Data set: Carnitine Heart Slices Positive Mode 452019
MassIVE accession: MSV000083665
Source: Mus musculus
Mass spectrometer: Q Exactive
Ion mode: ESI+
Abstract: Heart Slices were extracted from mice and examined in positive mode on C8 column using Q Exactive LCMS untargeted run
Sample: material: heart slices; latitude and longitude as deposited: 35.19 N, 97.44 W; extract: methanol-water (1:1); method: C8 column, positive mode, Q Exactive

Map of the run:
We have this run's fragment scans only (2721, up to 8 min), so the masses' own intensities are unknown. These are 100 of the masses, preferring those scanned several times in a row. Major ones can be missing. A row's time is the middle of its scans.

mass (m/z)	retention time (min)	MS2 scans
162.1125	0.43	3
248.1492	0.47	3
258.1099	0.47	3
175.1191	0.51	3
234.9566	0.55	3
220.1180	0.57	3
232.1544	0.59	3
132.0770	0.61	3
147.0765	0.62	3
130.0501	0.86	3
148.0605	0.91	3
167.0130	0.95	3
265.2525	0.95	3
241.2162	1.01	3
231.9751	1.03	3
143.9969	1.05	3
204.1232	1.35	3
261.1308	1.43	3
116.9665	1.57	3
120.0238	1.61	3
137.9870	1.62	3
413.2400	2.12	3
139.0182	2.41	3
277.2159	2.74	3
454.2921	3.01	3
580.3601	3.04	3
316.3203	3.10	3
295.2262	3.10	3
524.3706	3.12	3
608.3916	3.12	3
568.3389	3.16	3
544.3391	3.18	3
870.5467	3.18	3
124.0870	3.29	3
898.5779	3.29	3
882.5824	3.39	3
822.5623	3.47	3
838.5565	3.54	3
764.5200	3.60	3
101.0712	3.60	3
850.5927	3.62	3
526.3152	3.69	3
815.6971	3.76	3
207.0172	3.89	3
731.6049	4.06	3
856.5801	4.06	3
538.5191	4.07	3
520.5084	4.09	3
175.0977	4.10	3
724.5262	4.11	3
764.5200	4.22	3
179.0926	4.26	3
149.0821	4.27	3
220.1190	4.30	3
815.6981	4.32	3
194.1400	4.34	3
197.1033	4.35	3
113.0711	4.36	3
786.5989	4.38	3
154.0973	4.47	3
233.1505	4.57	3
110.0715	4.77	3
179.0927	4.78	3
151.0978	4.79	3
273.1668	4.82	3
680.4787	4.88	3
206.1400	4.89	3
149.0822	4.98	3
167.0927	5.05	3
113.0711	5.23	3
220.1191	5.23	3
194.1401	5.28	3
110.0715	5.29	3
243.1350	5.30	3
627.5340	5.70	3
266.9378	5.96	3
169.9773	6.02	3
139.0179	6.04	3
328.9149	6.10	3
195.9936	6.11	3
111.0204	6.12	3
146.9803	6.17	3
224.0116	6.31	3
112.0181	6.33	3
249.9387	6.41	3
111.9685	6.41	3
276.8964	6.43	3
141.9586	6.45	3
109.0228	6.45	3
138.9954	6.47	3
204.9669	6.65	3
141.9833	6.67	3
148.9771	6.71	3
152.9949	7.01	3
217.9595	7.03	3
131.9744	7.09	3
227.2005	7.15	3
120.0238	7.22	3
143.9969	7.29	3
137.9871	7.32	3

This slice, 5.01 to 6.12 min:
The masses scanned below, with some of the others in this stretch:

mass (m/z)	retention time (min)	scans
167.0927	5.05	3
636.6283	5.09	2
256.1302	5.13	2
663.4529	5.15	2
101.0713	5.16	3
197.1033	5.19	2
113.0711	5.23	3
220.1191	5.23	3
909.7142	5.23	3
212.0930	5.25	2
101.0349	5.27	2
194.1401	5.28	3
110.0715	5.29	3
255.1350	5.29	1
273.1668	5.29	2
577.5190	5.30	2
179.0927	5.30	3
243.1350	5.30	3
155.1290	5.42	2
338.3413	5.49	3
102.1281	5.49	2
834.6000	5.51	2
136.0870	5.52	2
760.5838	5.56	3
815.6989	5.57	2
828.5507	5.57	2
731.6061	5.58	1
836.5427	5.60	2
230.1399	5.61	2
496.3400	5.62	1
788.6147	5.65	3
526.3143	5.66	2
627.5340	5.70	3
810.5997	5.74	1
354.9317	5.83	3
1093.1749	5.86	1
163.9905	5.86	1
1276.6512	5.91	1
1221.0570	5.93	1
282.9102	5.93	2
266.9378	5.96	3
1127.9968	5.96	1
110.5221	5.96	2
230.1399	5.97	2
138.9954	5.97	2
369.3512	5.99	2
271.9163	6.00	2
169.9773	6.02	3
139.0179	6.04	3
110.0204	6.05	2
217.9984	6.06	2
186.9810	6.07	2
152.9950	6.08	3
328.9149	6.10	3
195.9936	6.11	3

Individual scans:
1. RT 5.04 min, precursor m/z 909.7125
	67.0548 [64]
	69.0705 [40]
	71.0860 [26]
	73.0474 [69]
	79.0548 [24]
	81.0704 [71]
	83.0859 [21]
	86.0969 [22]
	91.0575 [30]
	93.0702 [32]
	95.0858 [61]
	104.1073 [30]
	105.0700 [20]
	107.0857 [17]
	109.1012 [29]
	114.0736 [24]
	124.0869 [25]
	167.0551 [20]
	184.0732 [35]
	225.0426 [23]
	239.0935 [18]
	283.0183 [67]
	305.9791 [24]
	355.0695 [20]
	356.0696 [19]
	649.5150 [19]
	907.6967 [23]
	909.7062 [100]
Fragments with one fitting formula: 124.0869 C6H10N3+, 109.1012 C8H13+, 107.0857 C8H11+, 105.0700 C8H9+, 104.1073 C5H14NO+, 95.0858 C7H11+, 93.0702 C7H9+, 86.0969 C5H12N+, 83.0859 C6H11+, 81.0704 C6H9+, 79.0548 C6H7+, 71.0860 C5H11+, 69.0705 C5H9+, 67.0548 C5H7+. Commonly read as 104.1073 (choline), though other structures fit.

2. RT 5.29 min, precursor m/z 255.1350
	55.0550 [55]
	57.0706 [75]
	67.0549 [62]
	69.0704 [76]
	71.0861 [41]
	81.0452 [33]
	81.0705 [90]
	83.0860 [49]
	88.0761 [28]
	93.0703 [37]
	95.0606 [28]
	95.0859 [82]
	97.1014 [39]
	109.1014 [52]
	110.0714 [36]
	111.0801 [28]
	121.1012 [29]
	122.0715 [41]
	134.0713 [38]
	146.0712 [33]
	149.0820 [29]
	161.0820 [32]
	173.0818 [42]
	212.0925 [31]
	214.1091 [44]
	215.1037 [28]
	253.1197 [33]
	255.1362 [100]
Fragments with one fitting formula: 146.0712 C8H8N3+, 134.0713 C7H8N3+, 122.0715 C6H8N3+, 121.1012 C9H13+, 110.0714 C5H8N3+, 109.1014 C8H13+, 97.1014 C7H13+, 95.0859 C7H11+, 95.0606 C5H7N2+, 93.0703 C7H9+, 88.0761 C4H10NO+, 83.0860 C6H11+, 81.0705 C6H9+, 81.0452 C4H5N2+, 71.0861 C5H11+, 69.0704 C5H9+, 67.0549 C5H7+, 57.0706 C4H9+, 55.0550 C4H7+. Commonly read as 110.0714 (histidine immonium), though other structures fit. Formula candidates: C13H15N6+ 0.40.

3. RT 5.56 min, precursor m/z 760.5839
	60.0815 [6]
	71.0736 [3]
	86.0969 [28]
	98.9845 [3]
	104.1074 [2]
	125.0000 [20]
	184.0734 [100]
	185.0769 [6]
Fragments are those of a phosphatidylcholine. Mass fits PC 34:1, C42H82NO8P, as [M+H]+.
Fragment ions:
184.0734 = C5H15NO4P+
125.0000 = C2H6O4P+
86.0969 = C5H12N+
60.0815 = C3H10N+

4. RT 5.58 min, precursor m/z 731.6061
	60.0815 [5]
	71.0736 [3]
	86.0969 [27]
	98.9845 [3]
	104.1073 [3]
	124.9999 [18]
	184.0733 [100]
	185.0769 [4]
sphingomyelin; SM 36:1;O2; C41H83N2O6P; [M+H]+.
Fragment ions:
184.0733 = C5H15NO4P+
124.9999 = C2H6O4P+
86.0969 = C5H12N+
60.0815 = C3H10N+

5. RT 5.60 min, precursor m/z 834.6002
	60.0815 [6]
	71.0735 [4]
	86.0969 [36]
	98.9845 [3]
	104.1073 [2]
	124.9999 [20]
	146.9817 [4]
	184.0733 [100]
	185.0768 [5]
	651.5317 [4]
Lipid PC 40:6 (C48H84NO8P, [M+H]+); chains and positions are not fixed. (p = 0.99).
Fragment ions:
184.0733 = C5H15NO4P+
124.9999 = C2H6O4P+
86.0969 = C5H12N+
60.0815 = C3H10N+

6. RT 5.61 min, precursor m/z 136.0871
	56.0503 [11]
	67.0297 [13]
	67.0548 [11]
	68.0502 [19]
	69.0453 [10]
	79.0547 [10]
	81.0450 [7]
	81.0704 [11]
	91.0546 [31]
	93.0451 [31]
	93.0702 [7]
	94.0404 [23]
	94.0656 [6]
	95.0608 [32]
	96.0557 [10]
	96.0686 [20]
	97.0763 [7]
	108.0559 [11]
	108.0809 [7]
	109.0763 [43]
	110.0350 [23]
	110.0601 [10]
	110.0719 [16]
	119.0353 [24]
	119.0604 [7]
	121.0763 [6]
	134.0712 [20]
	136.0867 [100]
Ion formula C7H10N3+; adduct and structure open. (p = 1.00).
Fragment ions:
136.0867 = C7H10N3+ (precursor)
119.0604 = C7H7N2+ loss of NH3
110.0719 = C5H8N3+ loss of C2H2
109.0763 = C6H9N2+ loss of HCN
108.0559 = C5H6N3+ loss of C2H4
97.0763 = C5H9N2+ loss of C2HN
96.0557 = C4H6N3+ loss of C3H4
95.0608 = C5H7N2+ loss of C2H3N
94.0656 = C6H8N+ loss of CH2N2
94.0404 = C4H4N3+ loss of C3H6
93.0451 = C5H5N2+ loss of C2H5N
81.0704 = C6H9+ loss of CHN3
81.0450 = C4H5N2+ loss of C3H5N
79.0547 = C6H7+ loss of CH3N3
69.0453 = C3H5N2+ loss of C4H5N
68.0502 = C4H6N+ loss of C3H4N2
67.0548 = C5H7+ loss of C2H3N3
67.0297 = C3H3N2+ loss of C4H7N
56.0503 = C3H6N+ loss of C4H4N2

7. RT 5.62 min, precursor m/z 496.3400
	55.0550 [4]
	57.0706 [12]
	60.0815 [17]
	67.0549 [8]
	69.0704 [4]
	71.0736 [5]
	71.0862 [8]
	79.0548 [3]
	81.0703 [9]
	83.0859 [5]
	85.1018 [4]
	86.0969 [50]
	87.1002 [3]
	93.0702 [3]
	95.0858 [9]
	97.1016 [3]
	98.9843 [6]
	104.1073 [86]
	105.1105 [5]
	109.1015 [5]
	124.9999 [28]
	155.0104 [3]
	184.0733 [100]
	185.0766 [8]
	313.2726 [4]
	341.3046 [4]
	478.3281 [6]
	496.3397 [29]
Lipid: LPC 16:0 (C24H50NO7P, [M+H]+).
Fragment ions:
496.3397 = C24H51NO7P+ (precursor)
341.3046 = C21H41O3+
184.0733 = C5H15NO4P+
124.9999 = C2H6O4P+
109.1015 = C8H13+
104.1073 = C5H14NO+
98.9843 = H4O4P+
95.0858 = C7H11+
86.0969 = C5H12N+
85.1018 = C6H13+
83.0859 = C6H11+
81.0703 = C6H9+
71.0862 = C5H11+
69.0704 = C5H9+
67.0549 = C5H7+
60.0815 = C3H10N+
57.0706 = C4H9+

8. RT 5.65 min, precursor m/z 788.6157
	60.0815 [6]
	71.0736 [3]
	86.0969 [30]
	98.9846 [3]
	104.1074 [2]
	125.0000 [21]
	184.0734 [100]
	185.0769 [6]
PC 36:1, C44H86NO8P, [M+H]+; phosphatidylcholine by its class-specific fragments.
Fragment ions:
184.0734 = C5H15NO4P+
125.0000 = C2H6O4P+
86.0969 = C5H12N+
60.0815 = C3H10N+

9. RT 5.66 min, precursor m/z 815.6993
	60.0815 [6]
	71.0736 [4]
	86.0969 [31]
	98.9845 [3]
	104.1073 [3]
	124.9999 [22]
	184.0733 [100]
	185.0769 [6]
sphingomyelin; SM 42:1;O2; C47H95N2O6P; [M+H]+.
Fragment ions:
184.0733 = C5H15NO4P+
124.9999 = C2H6O4P+
86.0969 = C5H12N+
60.0815 = C3H10N+

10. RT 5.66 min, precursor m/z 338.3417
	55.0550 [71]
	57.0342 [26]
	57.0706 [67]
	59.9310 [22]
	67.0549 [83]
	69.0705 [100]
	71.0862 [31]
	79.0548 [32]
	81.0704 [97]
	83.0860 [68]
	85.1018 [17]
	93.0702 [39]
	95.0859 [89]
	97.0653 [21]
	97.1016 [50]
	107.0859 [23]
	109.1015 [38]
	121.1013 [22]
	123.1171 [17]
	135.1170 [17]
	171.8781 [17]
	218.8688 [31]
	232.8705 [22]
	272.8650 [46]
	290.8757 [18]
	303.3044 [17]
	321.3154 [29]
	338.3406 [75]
Tentative: FA 22:1 amide (C22H43NO, [M+H]+). (fatty acid amide).
Fragment ions:
338.3406 = C22H44NO+ (precursor)
135.1170 = C10H15+
123.1171 = C9H15+
121.1013 = C9H13+
109.1015 = C8H13+
107.0859 = C8H11+
97.1016 = C7H13+
97.0653 = C6H9O+
95.0859 = C7H11+
93.0702 = C7H9+
85.1018 = C6H13+
83.0860 = C6H11+
81.0704 = C6H9+
71.0862 = C5H11+
69.0705 = C5H9+
67.0549 = C5H7+
57.0706 = C4H9+
57.0342 = C3H5O+
55.0550 = C4H7+

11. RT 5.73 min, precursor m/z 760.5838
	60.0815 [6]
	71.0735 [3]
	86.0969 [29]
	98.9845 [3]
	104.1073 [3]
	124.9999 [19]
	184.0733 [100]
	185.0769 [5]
Fragments are those of a phosphatidylcholine. Mass fits PC 34:1, C42H82NO8P, as [M+H]+.
Fragment ions:
184.0733 = C5H15NO4P+
124.9999 = C2H6O4P+
86.0969 = C5H12N+
60.0815 = C3H10N+

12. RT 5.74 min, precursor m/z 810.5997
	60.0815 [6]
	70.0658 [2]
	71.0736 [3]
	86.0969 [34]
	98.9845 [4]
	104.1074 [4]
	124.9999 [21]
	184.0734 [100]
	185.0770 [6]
Fragments are those of a phosphatidylcholine. Mass fits PC 38:4, C46H84NO8P, as [M+H]+.
Fragment ions:
184.0734 = C5H15NO4P+
124.9999 = C2H6O4P+
98.9845 = H4O4P+
86.0969 = C5H12N+
60.0815 = C3H10N+

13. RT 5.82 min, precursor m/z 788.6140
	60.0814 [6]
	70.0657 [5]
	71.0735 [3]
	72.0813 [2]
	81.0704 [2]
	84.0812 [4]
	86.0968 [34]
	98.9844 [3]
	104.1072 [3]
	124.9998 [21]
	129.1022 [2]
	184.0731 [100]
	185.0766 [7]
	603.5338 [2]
phosphatidylcholine; PC 36:1; C44H86NO8P; [M+H]+. Only the total of carbons and double bonds is known.
Fragment ions:
184.0731 = C5H15NO4P+
124.9998 = C2H6O4P+
86.0968 = C5H12N+
84.0812 = C5H10N+
70.0657 = C4H8N+
60.0814 = C3H10N+

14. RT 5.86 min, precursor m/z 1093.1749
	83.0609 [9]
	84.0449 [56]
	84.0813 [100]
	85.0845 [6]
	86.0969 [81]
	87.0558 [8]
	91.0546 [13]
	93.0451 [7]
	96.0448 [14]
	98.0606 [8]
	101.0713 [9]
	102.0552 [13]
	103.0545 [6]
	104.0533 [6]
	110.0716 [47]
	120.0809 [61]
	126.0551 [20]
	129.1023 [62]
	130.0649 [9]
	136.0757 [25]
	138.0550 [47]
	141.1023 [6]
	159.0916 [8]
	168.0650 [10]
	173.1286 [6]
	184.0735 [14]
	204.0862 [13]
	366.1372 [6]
Fragments with one fitting formula: 159.0916 C10H11N2+, 130.0649 C9H8N+, 120.0809 C8H10N+, 110.0716 C5H8N3+, 103.0545 C8H7+, 102.0552 C4H8NO2+, 101.0713 C4H9N2O+, 98.0606 C5H8NO+, 96.0448 C5H6NO+, 93.0451 C5H5N2+, 91.0546 C7H7+, 87.0558 C3H7N2O+, 86.0969 C5H12N+, 84.0813 C5H10N+, 84.0449 C4H6NO+, 83.0609 C4H7N2+. Commonly read as 120.0809 (phenylalanine immonium), 110.0716 (histidine immonium), 84.0813 (lysine or pipecolate immonium), though other structures fit.

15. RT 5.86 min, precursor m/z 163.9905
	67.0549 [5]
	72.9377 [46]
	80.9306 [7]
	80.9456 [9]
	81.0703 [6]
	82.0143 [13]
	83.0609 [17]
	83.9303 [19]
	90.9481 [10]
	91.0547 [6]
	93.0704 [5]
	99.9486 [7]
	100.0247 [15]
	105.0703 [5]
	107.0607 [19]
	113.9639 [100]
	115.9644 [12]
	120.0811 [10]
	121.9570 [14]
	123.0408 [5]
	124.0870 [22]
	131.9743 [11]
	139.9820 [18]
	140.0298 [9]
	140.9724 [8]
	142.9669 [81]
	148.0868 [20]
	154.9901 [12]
Probably not a sample metabolite as such: iron adduct ion, FeC5H6N3+. (p = 0.95)

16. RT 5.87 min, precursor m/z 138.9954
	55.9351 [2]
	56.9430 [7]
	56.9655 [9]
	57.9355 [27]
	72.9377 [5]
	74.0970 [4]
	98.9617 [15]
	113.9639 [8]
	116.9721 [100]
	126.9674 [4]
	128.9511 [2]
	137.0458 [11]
Likely inorganic or metal-containing ion. (p = 0.80)

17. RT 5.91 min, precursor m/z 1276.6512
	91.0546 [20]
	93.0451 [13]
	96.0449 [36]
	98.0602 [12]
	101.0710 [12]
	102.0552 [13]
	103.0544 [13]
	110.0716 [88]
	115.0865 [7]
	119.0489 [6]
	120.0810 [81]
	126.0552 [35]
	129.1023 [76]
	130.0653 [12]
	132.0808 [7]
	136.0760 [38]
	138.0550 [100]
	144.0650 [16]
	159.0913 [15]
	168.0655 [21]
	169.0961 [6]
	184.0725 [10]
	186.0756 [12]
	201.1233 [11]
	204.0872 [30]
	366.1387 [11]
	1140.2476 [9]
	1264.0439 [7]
Fragments with one fitting formula: 159.0913 C10H11N2+, 136.0760 C8H10NO+, 132.0808 C9H10N+, 130.0653 C9H8N+, 126.0552 C6H8NO2+, 120.0810 C8H10N+, 115.0865 C5H11N2O+, 110.0716 C5H8N3+, 103.0544 C8H7+, 102.0552 C4H8NO2+, 101.0710 C4H9N2O+, 96.0449 C5H6NO+, 93.0451 C5H5N2+, 91.0546 C7H7+. Commonly read as 136.0760 (tyrosine immonium), 120.0810 (phenylalanine immonium), 110.0716 (histidine immonium), though other structures fit.

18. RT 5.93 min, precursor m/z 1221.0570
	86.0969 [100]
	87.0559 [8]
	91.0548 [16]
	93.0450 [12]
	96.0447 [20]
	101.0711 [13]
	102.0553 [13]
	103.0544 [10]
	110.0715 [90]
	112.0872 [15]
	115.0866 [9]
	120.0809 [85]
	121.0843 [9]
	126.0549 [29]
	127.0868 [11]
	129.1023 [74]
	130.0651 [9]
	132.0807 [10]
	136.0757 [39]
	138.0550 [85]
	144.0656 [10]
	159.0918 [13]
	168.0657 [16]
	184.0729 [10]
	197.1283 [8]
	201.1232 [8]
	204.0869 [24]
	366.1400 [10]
Fragments with one fitting formula: 159.0918 C10H11N2+, 144.0656 C6H10NO3+, 132.0807 C9H10N+, 130.0651 C9H8N+, 120.0809 C8H10N+, 115.0866 C5H11N2O+, 112.0872 C5H10N3+, 110.0715 C5H8N3+, 103.0544 C8H7+, 102.0553 C4H8NO2+, 101.0711 C4H9N2O+, 96.0447 C5H6NO+, 93.0450 C5H5N2+, 91.0548 C7H7+, 87.0559 C3H7N2O+, 86.0969 C5H12N+. Commonly read as 120.0809 (phenylalanine immonium), 110.0715 (histidine immonium), 91.0548 (benzyl or tropylium), though other structures fit.

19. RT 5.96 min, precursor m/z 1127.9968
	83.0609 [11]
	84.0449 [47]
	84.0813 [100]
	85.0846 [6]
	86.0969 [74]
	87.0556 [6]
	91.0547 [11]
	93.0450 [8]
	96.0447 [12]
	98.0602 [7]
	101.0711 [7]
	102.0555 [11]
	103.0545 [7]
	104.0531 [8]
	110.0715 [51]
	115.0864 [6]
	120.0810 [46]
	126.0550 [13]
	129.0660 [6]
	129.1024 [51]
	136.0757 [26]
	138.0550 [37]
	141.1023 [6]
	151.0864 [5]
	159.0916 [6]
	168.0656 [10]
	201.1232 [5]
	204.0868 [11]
Fragments with one fitting formula: 159.0916 C10H11N2+, 129.0660 C5H9N2O2+, 120.0810 C8H10N+, 115.0864 C5H11N2O+, 110.0715 C5H8N3+, 103.0545 C8H7+, 102.0555 C4H8NO2+, 101.0711 C4H9N2O+, 96.0447 C5H6NO+, 93.0450 C5H5N2+, 91.0547 C7H7+, 87.0556 C3H7N2O+, 86.0969 C5H12N+, 84.0813 C5H10N+, 84.0449 C4H6NO+, 83.0609 C4H7N2+. Commonly read as 120.0810 (phenylalanine immonium), 110.0715 (histidine immonium), 86.0969 (leucine or isoleucine immonium), though other structures fit.

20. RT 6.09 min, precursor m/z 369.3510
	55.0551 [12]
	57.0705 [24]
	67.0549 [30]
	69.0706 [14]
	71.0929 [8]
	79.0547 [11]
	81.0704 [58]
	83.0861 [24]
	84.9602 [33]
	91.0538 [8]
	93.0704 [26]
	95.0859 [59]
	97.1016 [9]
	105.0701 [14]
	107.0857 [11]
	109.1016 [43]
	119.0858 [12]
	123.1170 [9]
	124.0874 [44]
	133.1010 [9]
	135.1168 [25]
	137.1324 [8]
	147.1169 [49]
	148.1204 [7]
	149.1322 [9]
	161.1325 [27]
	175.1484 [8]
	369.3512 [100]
The ion is best explained as C27H45+.
Fragment ions:
369.3512 = C27H45+ (precursor)
175.1484 = C13H19+
161.1325 = C12H17+
149.1322 = C11H17+
147.1169 = C11H15+
137.1324 = C10H17+
135.1168 = C10H15+
133.1010 = C10H13+
123.1170 = C9H15+
119.0858 = C9H11+
109.1016 = C8H13+
107.0857 = C8H11+
105.0701 = C8H9+
97.1016 = C7H13+
95.0859 = C7H11+
93.0704 = C7H9+
91.0538 = C7H7+
83.0861 = C6H11+
81.0704 = C6H9+
79.0547 = C6H7+
69.0706 = C5H9+
67.0549 = C5H7+
57.0705 = C4H9+
55.0551 = C4H7+

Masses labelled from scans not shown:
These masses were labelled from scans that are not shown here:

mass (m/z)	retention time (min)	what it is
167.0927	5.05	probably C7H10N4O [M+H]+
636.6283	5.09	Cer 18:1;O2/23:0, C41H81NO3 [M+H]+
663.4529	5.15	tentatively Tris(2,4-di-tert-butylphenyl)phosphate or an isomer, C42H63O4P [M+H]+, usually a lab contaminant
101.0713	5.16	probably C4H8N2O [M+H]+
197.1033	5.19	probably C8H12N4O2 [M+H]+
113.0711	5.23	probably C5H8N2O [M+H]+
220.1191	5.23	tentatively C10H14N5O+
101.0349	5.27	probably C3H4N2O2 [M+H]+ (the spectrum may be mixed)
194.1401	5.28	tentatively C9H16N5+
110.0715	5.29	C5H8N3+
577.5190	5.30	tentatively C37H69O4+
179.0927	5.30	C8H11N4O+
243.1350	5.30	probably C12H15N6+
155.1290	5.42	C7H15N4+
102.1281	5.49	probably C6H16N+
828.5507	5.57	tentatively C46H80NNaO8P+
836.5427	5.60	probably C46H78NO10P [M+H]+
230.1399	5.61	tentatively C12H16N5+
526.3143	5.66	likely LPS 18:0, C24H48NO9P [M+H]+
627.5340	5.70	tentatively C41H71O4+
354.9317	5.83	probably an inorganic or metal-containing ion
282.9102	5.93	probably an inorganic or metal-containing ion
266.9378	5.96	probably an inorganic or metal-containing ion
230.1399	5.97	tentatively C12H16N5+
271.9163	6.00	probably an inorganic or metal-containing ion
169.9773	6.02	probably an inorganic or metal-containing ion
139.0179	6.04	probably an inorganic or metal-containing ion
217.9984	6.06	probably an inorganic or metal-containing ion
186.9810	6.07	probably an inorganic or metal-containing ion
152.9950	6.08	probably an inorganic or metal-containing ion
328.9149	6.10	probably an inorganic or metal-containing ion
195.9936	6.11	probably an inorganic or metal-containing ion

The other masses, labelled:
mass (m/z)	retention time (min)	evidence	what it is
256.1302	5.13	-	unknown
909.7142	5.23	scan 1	unknown
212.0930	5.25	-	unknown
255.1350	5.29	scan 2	unknown
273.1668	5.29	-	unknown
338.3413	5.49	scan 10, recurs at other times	tentatively FA 22:1 amide or an isomer, C22H43NO [M+H]+, usually a lab contaminant (perhaps background, or a peak's tail)
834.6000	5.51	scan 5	PC 40:6, C48H84NO8P [M+H]+
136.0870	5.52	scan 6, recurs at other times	C7H10N3+ (perhaps background, or a peak's tail)
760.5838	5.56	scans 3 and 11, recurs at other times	PC 34:1, C42H82NO8P [M+H]+ (perhaps background, or a peak's tail)
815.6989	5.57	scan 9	SM 42:1;O2, C47H95N2O6P [M+H]+
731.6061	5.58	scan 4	SM 36:1;O2, C41H83N2O6P [M+H]+
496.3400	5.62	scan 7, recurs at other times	LPC 16:0, C24H50NO7P [M+H]+ (perhaps background, or a peak's tail)
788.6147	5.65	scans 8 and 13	PC 36:1, C44H86NO8P [M+H]+
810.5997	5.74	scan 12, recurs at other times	PC 38:4, C46H84NO8P [M+H]+ (perhaps background, or a peak's tail)
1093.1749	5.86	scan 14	unknown
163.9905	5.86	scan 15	probably an iron adduct ion
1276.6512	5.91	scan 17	unknown
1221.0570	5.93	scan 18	unknown
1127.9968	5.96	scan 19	unknown
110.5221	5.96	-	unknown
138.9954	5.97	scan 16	probably an inorganic or metal-containing ion
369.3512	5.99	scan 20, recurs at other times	C27H45+ (perhaps background, or a peak's tail)
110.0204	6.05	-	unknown